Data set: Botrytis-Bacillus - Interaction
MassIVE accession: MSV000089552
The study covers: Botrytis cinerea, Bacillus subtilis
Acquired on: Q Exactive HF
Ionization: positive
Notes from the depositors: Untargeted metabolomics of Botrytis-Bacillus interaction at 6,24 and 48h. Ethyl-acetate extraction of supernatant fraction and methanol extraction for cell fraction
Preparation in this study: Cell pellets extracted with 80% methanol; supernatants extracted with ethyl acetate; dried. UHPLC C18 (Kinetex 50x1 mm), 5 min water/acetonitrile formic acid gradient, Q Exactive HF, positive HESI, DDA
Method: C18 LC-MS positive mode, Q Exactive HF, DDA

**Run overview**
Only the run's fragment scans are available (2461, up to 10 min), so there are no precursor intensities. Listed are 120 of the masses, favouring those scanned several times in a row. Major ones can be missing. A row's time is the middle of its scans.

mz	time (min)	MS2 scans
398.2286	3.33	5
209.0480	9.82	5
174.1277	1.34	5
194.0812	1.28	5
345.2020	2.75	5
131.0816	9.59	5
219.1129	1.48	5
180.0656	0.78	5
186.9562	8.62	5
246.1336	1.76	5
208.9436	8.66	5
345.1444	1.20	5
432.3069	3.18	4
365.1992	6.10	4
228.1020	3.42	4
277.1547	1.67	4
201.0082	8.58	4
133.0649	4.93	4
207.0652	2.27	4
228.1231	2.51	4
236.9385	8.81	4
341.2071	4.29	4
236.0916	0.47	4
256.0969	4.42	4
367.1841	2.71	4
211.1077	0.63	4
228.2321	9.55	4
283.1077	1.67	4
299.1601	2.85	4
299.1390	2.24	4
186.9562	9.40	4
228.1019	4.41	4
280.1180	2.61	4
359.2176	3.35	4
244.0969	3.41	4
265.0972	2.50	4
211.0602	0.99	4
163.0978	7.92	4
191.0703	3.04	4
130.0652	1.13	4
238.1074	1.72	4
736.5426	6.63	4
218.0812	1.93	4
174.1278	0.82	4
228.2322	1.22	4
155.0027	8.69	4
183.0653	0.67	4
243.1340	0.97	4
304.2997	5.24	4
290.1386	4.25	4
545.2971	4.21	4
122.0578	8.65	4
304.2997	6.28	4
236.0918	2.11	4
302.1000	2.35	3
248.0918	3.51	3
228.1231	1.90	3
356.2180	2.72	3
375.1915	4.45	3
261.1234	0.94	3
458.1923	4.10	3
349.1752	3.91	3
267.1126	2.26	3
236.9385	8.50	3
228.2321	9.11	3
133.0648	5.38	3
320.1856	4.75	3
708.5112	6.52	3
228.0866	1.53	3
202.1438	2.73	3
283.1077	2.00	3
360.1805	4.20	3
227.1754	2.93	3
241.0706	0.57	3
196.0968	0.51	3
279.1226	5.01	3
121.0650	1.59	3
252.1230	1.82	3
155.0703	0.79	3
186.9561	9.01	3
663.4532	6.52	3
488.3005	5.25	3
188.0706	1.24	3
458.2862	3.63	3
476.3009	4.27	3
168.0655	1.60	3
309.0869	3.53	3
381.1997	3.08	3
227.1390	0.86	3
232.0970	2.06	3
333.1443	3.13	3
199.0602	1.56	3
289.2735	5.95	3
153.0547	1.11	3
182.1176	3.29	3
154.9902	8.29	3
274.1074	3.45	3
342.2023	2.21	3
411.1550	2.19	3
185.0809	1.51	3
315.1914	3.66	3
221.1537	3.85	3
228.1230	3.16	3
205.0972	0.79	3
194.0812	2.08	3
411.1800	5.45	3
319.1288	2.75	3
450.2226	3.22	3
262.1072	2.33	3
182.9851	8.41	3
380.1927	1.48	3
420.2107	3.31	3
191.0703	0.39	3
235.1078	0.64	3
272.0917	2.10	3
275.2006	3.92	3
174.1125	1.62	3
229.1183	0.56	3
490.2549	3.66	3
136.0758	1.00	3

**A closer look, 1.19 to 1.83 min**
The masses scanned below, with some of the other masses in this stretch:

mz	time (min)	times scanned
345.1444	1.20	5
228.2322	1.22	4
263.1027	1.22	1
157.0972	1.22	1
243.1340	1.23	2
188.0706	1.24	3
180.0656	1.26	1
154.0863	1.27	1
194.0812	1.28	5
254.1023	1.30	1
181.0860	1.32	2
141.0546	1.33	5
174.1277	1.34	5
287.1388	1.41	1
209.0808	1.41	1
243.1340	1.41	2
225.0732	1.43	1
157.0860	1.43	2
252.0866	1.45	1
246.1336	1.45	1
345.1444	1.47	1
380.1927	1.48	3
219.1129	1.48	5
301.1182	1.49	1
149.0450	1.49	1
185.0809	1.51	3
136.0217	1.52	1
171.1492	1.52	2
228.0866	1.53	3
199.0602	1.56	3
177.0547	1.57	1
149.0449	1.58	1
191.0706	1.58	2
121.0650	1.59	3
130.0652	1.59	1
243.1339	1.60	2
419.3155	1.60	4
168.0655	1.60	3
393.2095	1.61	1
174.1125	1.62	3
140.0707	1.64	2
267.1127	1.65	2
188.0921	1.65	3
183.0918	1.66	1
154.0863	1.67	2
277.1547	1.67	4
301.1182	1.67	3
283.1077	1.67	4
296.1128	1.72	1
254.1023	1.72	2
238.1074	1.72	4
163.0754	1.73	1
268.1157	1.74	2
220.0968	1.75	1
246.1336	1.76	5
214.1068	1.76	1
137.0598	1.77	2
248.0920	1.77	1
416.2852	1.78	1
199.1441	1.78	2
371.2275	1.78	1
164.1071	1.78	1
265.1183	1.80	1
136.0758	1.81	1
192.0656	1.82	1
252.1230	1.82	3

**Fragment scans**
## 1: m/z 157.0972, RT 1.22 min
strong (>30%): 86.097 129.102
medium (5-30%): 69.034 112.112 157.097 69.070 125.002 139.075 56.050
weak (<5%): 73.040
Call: The ion is C7H13N2O2+.
Assigned peaks:
  157.097 C7H13N2O2+ (precursor)
  129.102 C6H13N2O+ (CO lost)
  86.097 C5H12N+ (C2HNO2 lost)
  73.040 C2H5N2O+ (C5H8O lost)
  69.070 C5H9+ (C2H4N2O2 lost)
  69.034 C4H5O+ (C3H8N2O lost)
  56.050 C3H6N+ (C4H7NO2 lost)

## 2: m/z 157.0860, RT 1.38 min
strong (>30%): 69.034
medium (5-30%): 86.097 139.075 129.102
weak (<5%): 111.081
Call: Precursor loses H2O to 139.075. Small ions: 69.034 C4H5O+. No confident formula. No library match.

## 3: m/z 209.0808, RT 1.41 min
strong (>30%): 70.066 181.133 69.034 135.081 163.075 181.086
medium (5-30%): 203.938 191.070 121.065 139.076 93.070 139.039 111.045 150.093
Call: Precursor loses H2O to 191.070, CO to 181.086, CH2O2 to 163.075, C2H2O3 to 135.081. Small ions: 139.076 C8H11O2+, 139.039 C7H7O3+, 135.081 C9H11O+, 121.065 C8H9O+, 111.045 C6H7O2+, 93.070 C7H9+, 70.066 C4H8N+, 69.034 C4H5O+. Commonly read as 70.066 (proline immonium), though other structures fit. No confident formula. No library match.

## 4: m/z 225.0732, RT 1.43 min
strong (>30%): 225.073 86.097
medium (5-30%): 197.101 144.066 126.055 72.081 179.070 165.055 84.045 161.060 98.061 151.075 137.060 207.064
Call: Precursor loses H2O to 207.064. Small ions: 144.066 C6H10NO3+. No confident formula. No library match.

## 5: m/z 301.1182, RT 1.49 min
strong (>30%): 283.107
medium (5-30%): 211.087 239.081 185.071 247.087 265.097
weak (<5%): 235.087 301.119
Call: [M+H]+ of C16H16N2O4; best candidate, uncertain: 3,4,5-trihydroxy-1-(9H-pyrido[3,4-b]indol-1-yl)pentan-1-one, O=C(CC(O)C(O)CO)c1nccc2c1[nH]c1ccccc12.
Assigned peaks:
  301.119 C16H17N2O4+ (precursor)
  283.107 C16H15N2O3+ (H2O lost)
  265.097 C16H13N2O2+ (2 H2O lost)
  247.087 C16H11N2O+ (3 H2O lost)
  239.081 C14H11N2O2+ (C2H6O2 lost)
  235.087 C15H11N2O+
  211.087 C13H11N2O+ (C3H6O3 lost)
  185.071 C11H9N2O+ (C5H8O3 lost)
Candidates for C16H16N2O4 [M+H]+, with the chance of each:
  3,4,5-trihydroxy-1-(9H-pyrido[3,4-b]indol-1-yl)pentan-1-one, O=C(CC(O)C(O)CO)c1nccc2c1[nH]c1ccccc12 (0.64)
  3,4,5-trihydroxy-2-(9H-pyrido[3,4-b]indol-1-yl)pentanal, O=CC(c1nccc2c1[nH]c1ccccc12)C(O)C(O)CO (0.03)
  something else (0.33)

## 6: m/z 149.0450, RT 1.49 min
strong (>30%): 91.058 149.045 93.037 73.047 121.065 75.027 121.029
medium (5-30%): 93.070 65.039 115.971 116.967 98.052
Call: No confident formula. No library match.

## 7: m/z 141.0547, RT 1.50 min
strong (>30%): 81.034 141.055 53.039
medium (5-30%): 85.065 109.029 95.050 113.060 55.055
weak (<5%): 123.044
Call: C7H9O3+; most likely C7H8O3 as [M+H]+. No structure assigned.
Assigned peaks:
  141.055 C7H9O3+ (precursor)
  123.044 C7H7O2+ (H2O lost)
  113.060 C6H9O2+ (CO lost)
  109.029 C6H5O2+ (CH4O lost)
  95.050 C6H7O+ (CH2O2 lost)
  85.065 C5H9O+ (C2O2 lost)
  81.034 C5H5O+ (C2H4O2 lost)
  55.055 C4H7+ (C3H2O3 lost)
  53.039 C4H5+ (C3H4O3 lost)
Candidates for C7H8O3 [M+H]+, with the chance of each:
  COCc1ccc(C=O)o1 (0.15)
  4-methoxycyclohex-4-ene-1,2-dione, COC1=CCC(=O)C(=O)C1 (0.04)
  4-methoxycyclohex-4-ene-1,3-dione, COC1=CCC(=O)CC1=O (0.03)
  something else (0.78)

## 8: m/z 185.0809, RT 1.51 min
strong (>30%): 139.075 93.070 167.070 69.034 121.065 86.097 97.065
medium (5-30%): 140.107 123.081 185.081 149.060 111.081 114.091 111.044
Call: Precursor loses H2O to 167.070, 2 H2O to 149.060, CH2O2 to 139.075, CH2O2 + H2O to 121.065. Small ions: 123.081 C8H11O+, 121.065 C8H9O+, 111.081 C7H11O+, 111.044 C6H7O2+, 97.065 C6H9O+, 93.070 C7H9+, 69.034 C4H5O+. No confident formula. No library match.

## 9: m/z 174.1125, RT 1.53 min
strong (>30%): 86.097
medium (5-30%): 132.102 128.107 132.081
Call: Tentatively N-acetyl-l-leucine, CC(=O)NC(CC(C)C)C(=O)O or a related isomer (C8H15NO3, [M+H]+). Class: Carboxylic acids and derivatives.
Assigned peaks:
  132.102 C6H14NO2+ (C2H2O lost)
  128.107 C7H14NO+ (CH2O2 lost)
  86.097 C5H12N+ (C3H4O3 lost)

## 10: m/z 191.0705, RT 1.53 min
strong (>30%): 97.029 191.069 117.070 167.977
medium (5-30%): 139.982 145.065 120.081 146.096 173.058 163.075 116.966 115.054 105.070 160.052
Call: Precursor loses CO to 163.075, CH2O2 to 145.065, C2H2O3 to 117.070, C3H2O3 to 105.070. Small ions: 117.070 C9H9+, 115.054 C9H7+, 105.070 C8H9+, 97.029 C5H5O2+. No confident formula. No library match.

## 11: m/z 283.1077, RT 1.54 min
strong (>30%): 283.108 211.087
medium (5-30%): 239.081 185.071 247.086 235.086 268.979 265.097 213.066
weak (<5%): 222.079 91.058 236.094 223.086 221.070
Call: C16H15N2O3+; most likely C16H14N2O3 as [M+H]+. No structure assigned.
Assigned peaks:
  283.108 C16H15N2O3+ (precursor)
  265.097 C16H13N2O2+ (H2O lost)
  247.086 C16H11N2O+ (2 H2O lost)
  239.081 C14H11N2O2+ (C2H4O lost)
  235.086 C15H11N2O+ (CH4O2 lost)
  223.086 C14H11N2O+ (C2H4O2 lost)
  213.066 C12H9N2O2+ (C4H6O lost)
  211.087 C13H11N2O+ (C3H4O2 lost)
  185.071 C11H9N2O+ (C5H6O2 lost)

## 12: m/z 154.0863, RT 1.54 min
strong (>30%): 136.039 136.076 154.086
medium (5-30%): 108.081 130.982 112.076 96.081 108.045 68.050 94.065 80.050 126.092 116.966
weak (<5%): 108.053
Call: C8H12NO2+; most likely C8H11NO2 as [M+H]+. No structure assigned.

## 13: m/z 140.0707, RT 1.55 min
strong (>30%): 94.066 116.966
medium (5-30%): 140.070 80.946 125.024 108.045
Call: C7H10NO2+; most likely C7H9NO2 as [M+H]+. No structure assigned.
Assigned peaks:
  140.070 C7H10NO2+ (precursor)
  108.045 C6H6NO+ (CH4O lost)
  94.066 C6H8N+ (CH2O2 lost)
Candidates for C7H9NO2 [M+H]+, with the chance of each:
  2-pyrrol-1-ylpropanoic acid, CC(C(=O)O)n1cccc1 (0.12)
  something else (0.88)

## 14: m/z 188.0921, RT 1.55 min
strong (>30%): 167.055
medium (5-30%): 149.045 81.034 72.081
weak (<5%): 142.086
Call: Likely siloxane background ion.

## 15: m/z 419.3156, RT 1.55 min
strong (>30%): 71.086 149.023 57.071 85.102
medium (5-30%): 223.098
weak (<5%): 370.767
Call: C26H43O4+; most likely C26H42O4 as [M+H]+. No structure assigned.
Assigned peaks:
  149.023 C8H5O3+
  85.102 C6H13+
  71.086 C5H11+
  57.071 C4H9+

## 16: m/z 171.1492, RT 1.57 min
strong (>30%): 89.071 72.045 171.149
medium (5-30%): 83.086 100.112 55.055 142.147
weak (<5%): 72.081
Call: C9H19N2O+; most likely C9H18N2O as [M+H]+. No structure assigned.
Assigned peaks:
  171.149 C9H19N2O+ (precursor)
  100.112 C6H14N+ (C3H5NO lost)
  89.071 C3H9N2O+ (C6H10 lost)
  83.086 C6H11+ (C3H8N2O lost)
  72.081 C4H10N+ (C5H9NO lost)
  72.045 C3H6NO+ (C6H13N lost)
  55.055 C4H7+ (C5H12N2O lost)
Candidates for C9H18N2O [M+H]+, with the chance of each:
  3-Cyclohexyl-1,1-dimethylurea, CN(C)C(=O)NC1CCCCC1 (0.28)
  something else (0.72)

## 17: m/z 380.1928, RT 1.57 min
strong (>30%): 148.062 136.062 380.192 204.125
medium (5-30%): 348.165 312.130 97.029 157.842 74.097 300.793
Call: C17H26N5O5+; most likely C17H25N5O5 as [M+H]+. No structure assigned.
Assigned peaks:
  380.192 C17H26N5O5+ (precursor)
  312.130 C12H18N5O5+ (C5H8 lost)
  204.125 C10H14N5+ (C7H12O5 lost)
  148.062 C6H6N5+
  136.062 C5H6N5+
  97.029 C5H5O2+
  74.097 C4H12N+

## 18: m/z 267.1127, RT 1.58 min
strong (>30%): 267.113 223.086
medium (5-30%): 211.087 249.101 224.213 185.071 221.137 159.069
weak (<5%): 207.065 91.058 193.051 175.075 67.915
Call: The ion is C16H15N2O2+. This scan alone may not settle the call.
Assigned peaks:
  267.113 C16H15N2O2+ (precursor)
  223.086 C14H11N2O+ (C2H4O lost)
  211.087 C13H11N2O+ (C3H4O lost)
  185.071 C11H9N2O+ (C5H6O lost)
  175.075 C11H11O2+ (C5H4N2 lost)
  159.069 C10H9NO+•

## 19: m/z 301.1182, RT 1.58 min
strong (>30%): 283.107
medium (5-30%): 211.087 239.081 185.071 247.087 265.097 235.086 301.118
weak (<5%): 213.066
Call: [M+H]+ of C16H16N2O4; best candidate, uncertain: 3,4,5-trihydroxy-1-(9H-pyrido[3,4-b]indol-1-yl)pentan-1-one, O=C(CC(O)C(O)CO)c1nccc2c1[nH]c1ccccc12.
Assigned peaks:
  301.118 C16H17N2O4+ (precursor)
  283.107 C16H15N2O3+ (H2O lost)
  265.097 C16H13N2O2+ (2 H2O lost)
  247.087 C16H11N2O+ (3 H2O lost)
  239.081 C14H11N2O2+ (C2H6O2 lost)
  235.086 C15H11N2O+
  213.066 C12H9N2O2+ (C4H8O2 lost)
  211.087 C13H11N2O+ (C3H6O3 lost)
  185.071 C11H9N2O+ (C5H8O3 lost)
Candidates for C16H16N2O4 [M+H]+, with the chance of each:
  3,4,5-trihydroxy-1-(9H-pyrido[3,4-b]indol-1-yl)pentan-1-one, O=C(CC(O)C(O)CO)c1nccc2c1[nH]c1ccccc12 (0.64)
  3,4,5-trihydroxy-2-(9H-pyrido[3,4-b]indol-1-yl)pentanal, O=CC(c1nccc2c1[nH]c1ccccc12)C(O)C(O)CO (0.03)
  something else (0.33)

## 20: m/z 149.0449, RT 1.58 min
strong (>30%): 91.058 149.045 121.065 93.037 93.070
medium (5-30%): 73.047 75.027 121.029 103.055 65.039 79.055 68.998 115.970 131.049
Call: Small ions: 79.055 C6H7+. No confident formula. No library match.

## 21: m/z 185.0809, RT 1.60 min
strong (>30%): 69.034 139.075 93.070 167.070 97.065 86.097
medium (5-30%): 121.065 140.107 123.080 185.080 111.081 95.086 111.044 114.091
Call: Precursor loses H2O to 167.070, CH2O2 to 139.075, CH2O2 + H2O to 121.065, C2H2O3 to 111.081. Small ions: 121.065 C8H9O+, 111.081 C7H11O+, 111.044 C6H7O2+, 97.065 C6H9O+, 95.086 C7H11+, 93.070 C7H9+, 69.034 C4H5O+. No confident formula. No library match.

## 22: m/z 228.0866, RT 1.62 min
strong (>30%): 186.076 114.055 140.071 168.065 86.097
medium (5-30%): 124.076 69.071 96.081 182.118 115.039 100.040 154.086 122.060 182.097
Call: C10H14NO5+; most likely C10H13NO5 as [M+H]+. No structure assigned.
Assigned peaks:
  186.076 C8H12NO4+ (C2H2O lost)
  168.065 C8H10NO3+ (C2H4O2 lost)
  154.086 C8H12NO2+ (C2H2O3 lost)
  140.071 C7H10NO2+ (C3H4O3 lost)
  124.076 C7H10NO+ (C3H4O4 lost)
  122.060 C7H8NO+ (C3H6O4 lost)
  115.039 C5H7O3+ (C5H7NO2 lost)
  114.055 C5H8NO2+ (C5H6O3 lost)
  100.040 C4H6NO2+ (C6H8O3 lost)
  96.081 C6H10N+ (C4H4O5 lost)
  69.071 C5H9+ (C5H5NO5 lost)

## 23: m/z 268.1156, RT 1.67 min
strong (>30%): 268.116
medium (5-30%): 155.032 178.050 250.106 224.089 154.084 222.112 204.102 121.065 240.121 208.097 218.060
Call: C11H19NNaO5+; most likely C11H19NO5 as [M+Na]+. No structure assigned.
Assigned peaks:
  268.116 C11H19NNaO5+ (precursor)
  250.106 C11H17NNaO4+ (H2O lost)
  240.121 C10H19NNaO4+ (CO lost)
  208.097 C11H14NO3+
  155.032 C5H8NaO4+ (C6H11NO lost)
  154.084 C6H13NNaO2+ (C5H6O3 lost)
  121.065 C8H9O+

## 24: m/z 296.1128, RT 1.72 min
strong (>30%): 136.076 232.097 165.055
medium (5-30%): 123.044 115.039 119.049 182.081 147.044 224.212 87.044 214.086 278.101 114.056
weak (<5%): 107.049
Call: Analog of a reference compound (CCC(=O)NC(Cc1ccc(O)cc1)C(=O)O); mass difference +58.0055, +C2H2O2. 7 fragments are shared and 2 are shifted. Likely C14H17NO6, observed as [M+H]+. The formula is firmer than the structure.
Assigned peaks:
  182.081 C9H12NO3+ (C5H6O3 lost)
  165.055 C9H9O3+ (C5H9NO3 lost)
  147.044 C9H7O2+ (C5H11NO4 lost)
  136.076 C8H10NO+ (C6H8O5 lost)
  123.044 C7H7O2+ (C7H11NO4 lost)
  119.049 C8H7O+ (C6H11NO5 lost)
  115.039 C5H7O3+ (C9H11NO3 lost)

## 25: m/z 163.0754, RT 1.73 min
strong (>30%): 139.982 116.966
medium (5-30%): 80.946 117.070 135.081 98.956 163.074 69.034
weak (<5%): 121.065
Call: The ion is C10H11O2+. This ion alone may not settle the call. Much of the strong signal is not assigned to this ion.

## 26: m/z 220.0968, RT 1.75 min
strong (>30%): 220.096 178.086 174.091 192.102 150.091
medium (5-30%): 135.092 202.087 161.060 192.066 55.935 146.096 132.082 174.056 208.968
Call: The ion is C12H14NO3+.
Assigned peaks:
  220.096 C12H14NO3+ (precursor)
  202.087 C12H12NO2+ (H2O lost)
  192.102 C11H14NO2+ (CO lost)
  192.066 C10H10NO3+ (C2H4 lost)
  178.086 C10H12NO2+ (C2H2O lost)
  174.091 C11H12NO+ (CH2O2 lost)
  174.056 C10H8NO2+ (C2H6O lost)
  161.060 C10H9O2+ (C2H5NO lost)
  150.091 C9H12NO+ (C3H2O2 lost)
  146.096 C10H12N+ (C2H2O3 lost)
  132.082 C9H10N+ (C3H4O3 lost)

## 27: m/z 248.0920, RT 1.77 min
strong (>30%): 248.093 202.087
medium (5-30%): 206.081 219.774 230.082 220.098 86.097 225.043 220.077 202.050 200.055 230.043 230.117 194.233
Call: Best ion formula, uncertain: C13H14NO4+.
Assigned peaks:
  248.093 C13H14NO4+ (precursor)
  230.082 C13H12NO3+ (H2O lost)
  220.098 C12H14NO3+ (CO lost)
  206.081 C11H12NO3+ (C2H2O lost)
  202.087 C12H12NO2+ (CH2O2 lost)
  202.050 C11H8NO3+ (C2H6O lost)

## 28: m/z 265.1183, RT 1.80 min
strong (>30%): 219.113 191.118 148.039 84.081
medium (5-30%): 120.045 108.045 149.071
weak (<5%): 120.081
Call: C13H17N2O4+; most likely C13H16N2O4 as [M+H]+. No structure assigned.
Assigned peaks:
  219.113 C12H15N2O2+ (CH2O2 lost)
  191.118 C11H15N2O+ (C2H2O3 lost)
  149.071 C8H9N2O+ (C5H8O3 lost)
  148.039 C8H6NO2+ (C5H11NO2 lost)
  120.081 C8H10N+ (C5H7NO4 lost)
  120.045 C7H6NO+ (C6H11NO3 lost)
  108.045 C6H6NO+ (C7H11NO3 lost)
  84.081 C5H10N+ (C8H7NO4 lost)

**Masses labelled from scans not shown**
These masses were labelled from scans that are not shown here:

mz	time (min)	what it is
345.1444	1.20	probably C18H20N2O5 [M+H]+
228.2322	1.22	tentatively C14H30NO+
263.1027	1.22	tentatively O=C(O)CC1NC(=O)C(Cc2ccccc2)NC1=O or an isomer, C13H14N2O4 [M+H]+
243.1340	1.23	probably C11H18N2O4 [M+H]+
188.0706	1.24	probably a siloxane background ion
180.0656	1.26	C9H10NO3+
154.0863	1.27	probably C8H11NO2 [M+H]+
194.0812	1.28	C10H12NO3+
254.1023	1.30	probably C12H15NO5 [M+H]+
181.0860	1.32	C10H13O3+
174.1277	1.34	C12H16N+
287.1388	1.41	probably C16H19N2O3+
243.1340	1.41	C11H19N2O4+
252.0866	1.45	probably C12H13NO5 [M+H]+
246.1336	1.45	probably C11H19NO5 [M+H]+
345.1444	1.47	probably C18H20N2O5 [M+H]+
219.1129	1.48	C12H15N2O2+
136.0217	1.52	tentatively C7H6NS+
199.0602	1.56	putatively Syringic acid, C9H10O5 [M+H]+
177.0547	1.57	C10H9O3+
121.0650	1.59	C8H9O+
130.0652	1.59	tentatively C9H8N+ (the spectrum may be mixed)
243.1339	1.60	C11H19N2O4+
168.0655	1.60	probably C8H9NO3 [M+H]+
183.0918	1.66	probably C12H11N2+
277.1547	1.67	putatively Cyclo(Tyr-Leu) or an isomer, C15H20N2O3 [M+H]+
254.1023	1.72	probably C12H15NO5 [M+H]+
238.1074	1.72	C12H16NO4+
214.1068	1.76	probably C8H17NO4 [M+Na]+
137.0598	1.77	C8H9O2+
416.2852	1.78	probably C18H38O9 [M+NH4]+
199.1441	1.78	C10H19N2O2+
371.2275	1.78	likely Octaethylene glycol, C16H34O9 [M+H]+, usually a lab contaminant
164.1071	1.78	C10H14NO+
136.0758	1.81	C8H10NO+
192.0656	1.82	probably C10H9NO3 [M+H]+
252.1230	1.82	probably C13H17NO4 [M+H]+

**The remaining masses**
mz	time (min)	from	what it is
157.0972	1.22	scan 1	C7H13N2O2+
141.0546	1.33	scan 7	probably C7H8O3 [M+H]+
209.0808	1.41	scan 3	unknown
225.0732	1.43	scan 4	unknown
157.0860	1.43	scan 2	unknown
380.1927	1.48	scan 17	probably C17H25N5O5 [M+H]+
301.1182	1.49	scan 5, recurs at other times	tentatively 3,4,5-trihydroxy-1-(9H-pyrido[3,4-b]indol-1-yl)pentan-1-one, C16H16N2O4 [M+H]+ (perhaps background, or a peak's tail)
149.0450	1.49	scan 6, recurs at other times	unknown (perhaps background, or a peak's tail)
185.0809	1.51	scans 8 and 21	unknown
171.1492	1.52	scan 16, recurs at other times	probably C9H18N2O [M+H]+ (perhaps background, or a peak's tail)
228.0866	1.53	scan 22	probably C10H13NO5 [M+H]+
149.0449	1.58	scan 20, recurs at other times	unknown (perhaps background, or a peak's tail)
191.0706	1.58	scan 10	unknown
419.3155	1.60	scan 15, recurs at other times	probably C26H42O4 [M+H]+ (perhaps background, or a peak's tail)
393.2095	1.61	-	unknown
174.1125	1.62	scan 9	tentatively N-acetyl-l-leucine or an isomer, C8H15NO3 [M+H]+
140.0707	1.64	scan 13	probably C7H9NO2 [M+H]+
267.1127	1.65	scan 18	probably C16H15N2O2+
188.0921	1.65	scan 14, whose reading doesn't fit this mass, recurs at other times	unknown (perhaps background, or a peak's tail)
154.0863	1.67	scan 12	probably C8H11NO2 [M+H]+
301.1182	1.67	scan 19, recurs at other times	tentatively 3,4,5-trihydroxy-1-(9H-pyrido[3,4-b]indol-1-yl)pentan-1-one, C16H16N2O4 [M+H]+ (perhaps background, or a peak's tail)
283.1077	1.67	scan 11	probably C16H14N2O3 [M+H]+
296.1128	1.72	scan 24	probably C14H17NO6 [M+H]+
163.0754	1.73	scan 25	probably C10H11O2+ (the spectrum may be mixed)
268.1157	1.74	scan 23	probably C11H19NO5 [M+Na]+
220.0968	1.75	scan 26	C12H14NO3+
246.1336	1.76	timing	probably [M+H]+ of the molecule that gives 268.1157 (C11H19NO5)
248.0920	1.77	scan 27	tentatively C13H14NO4+
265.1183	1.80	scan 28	probably C13H16N2O4 [M+H]+

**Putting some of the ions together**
- At 1.74 min, 2 masses probably come from one molecule, C11H19NO5: 268.1157 [M+Na]+ and 246.1336 [M+H]+.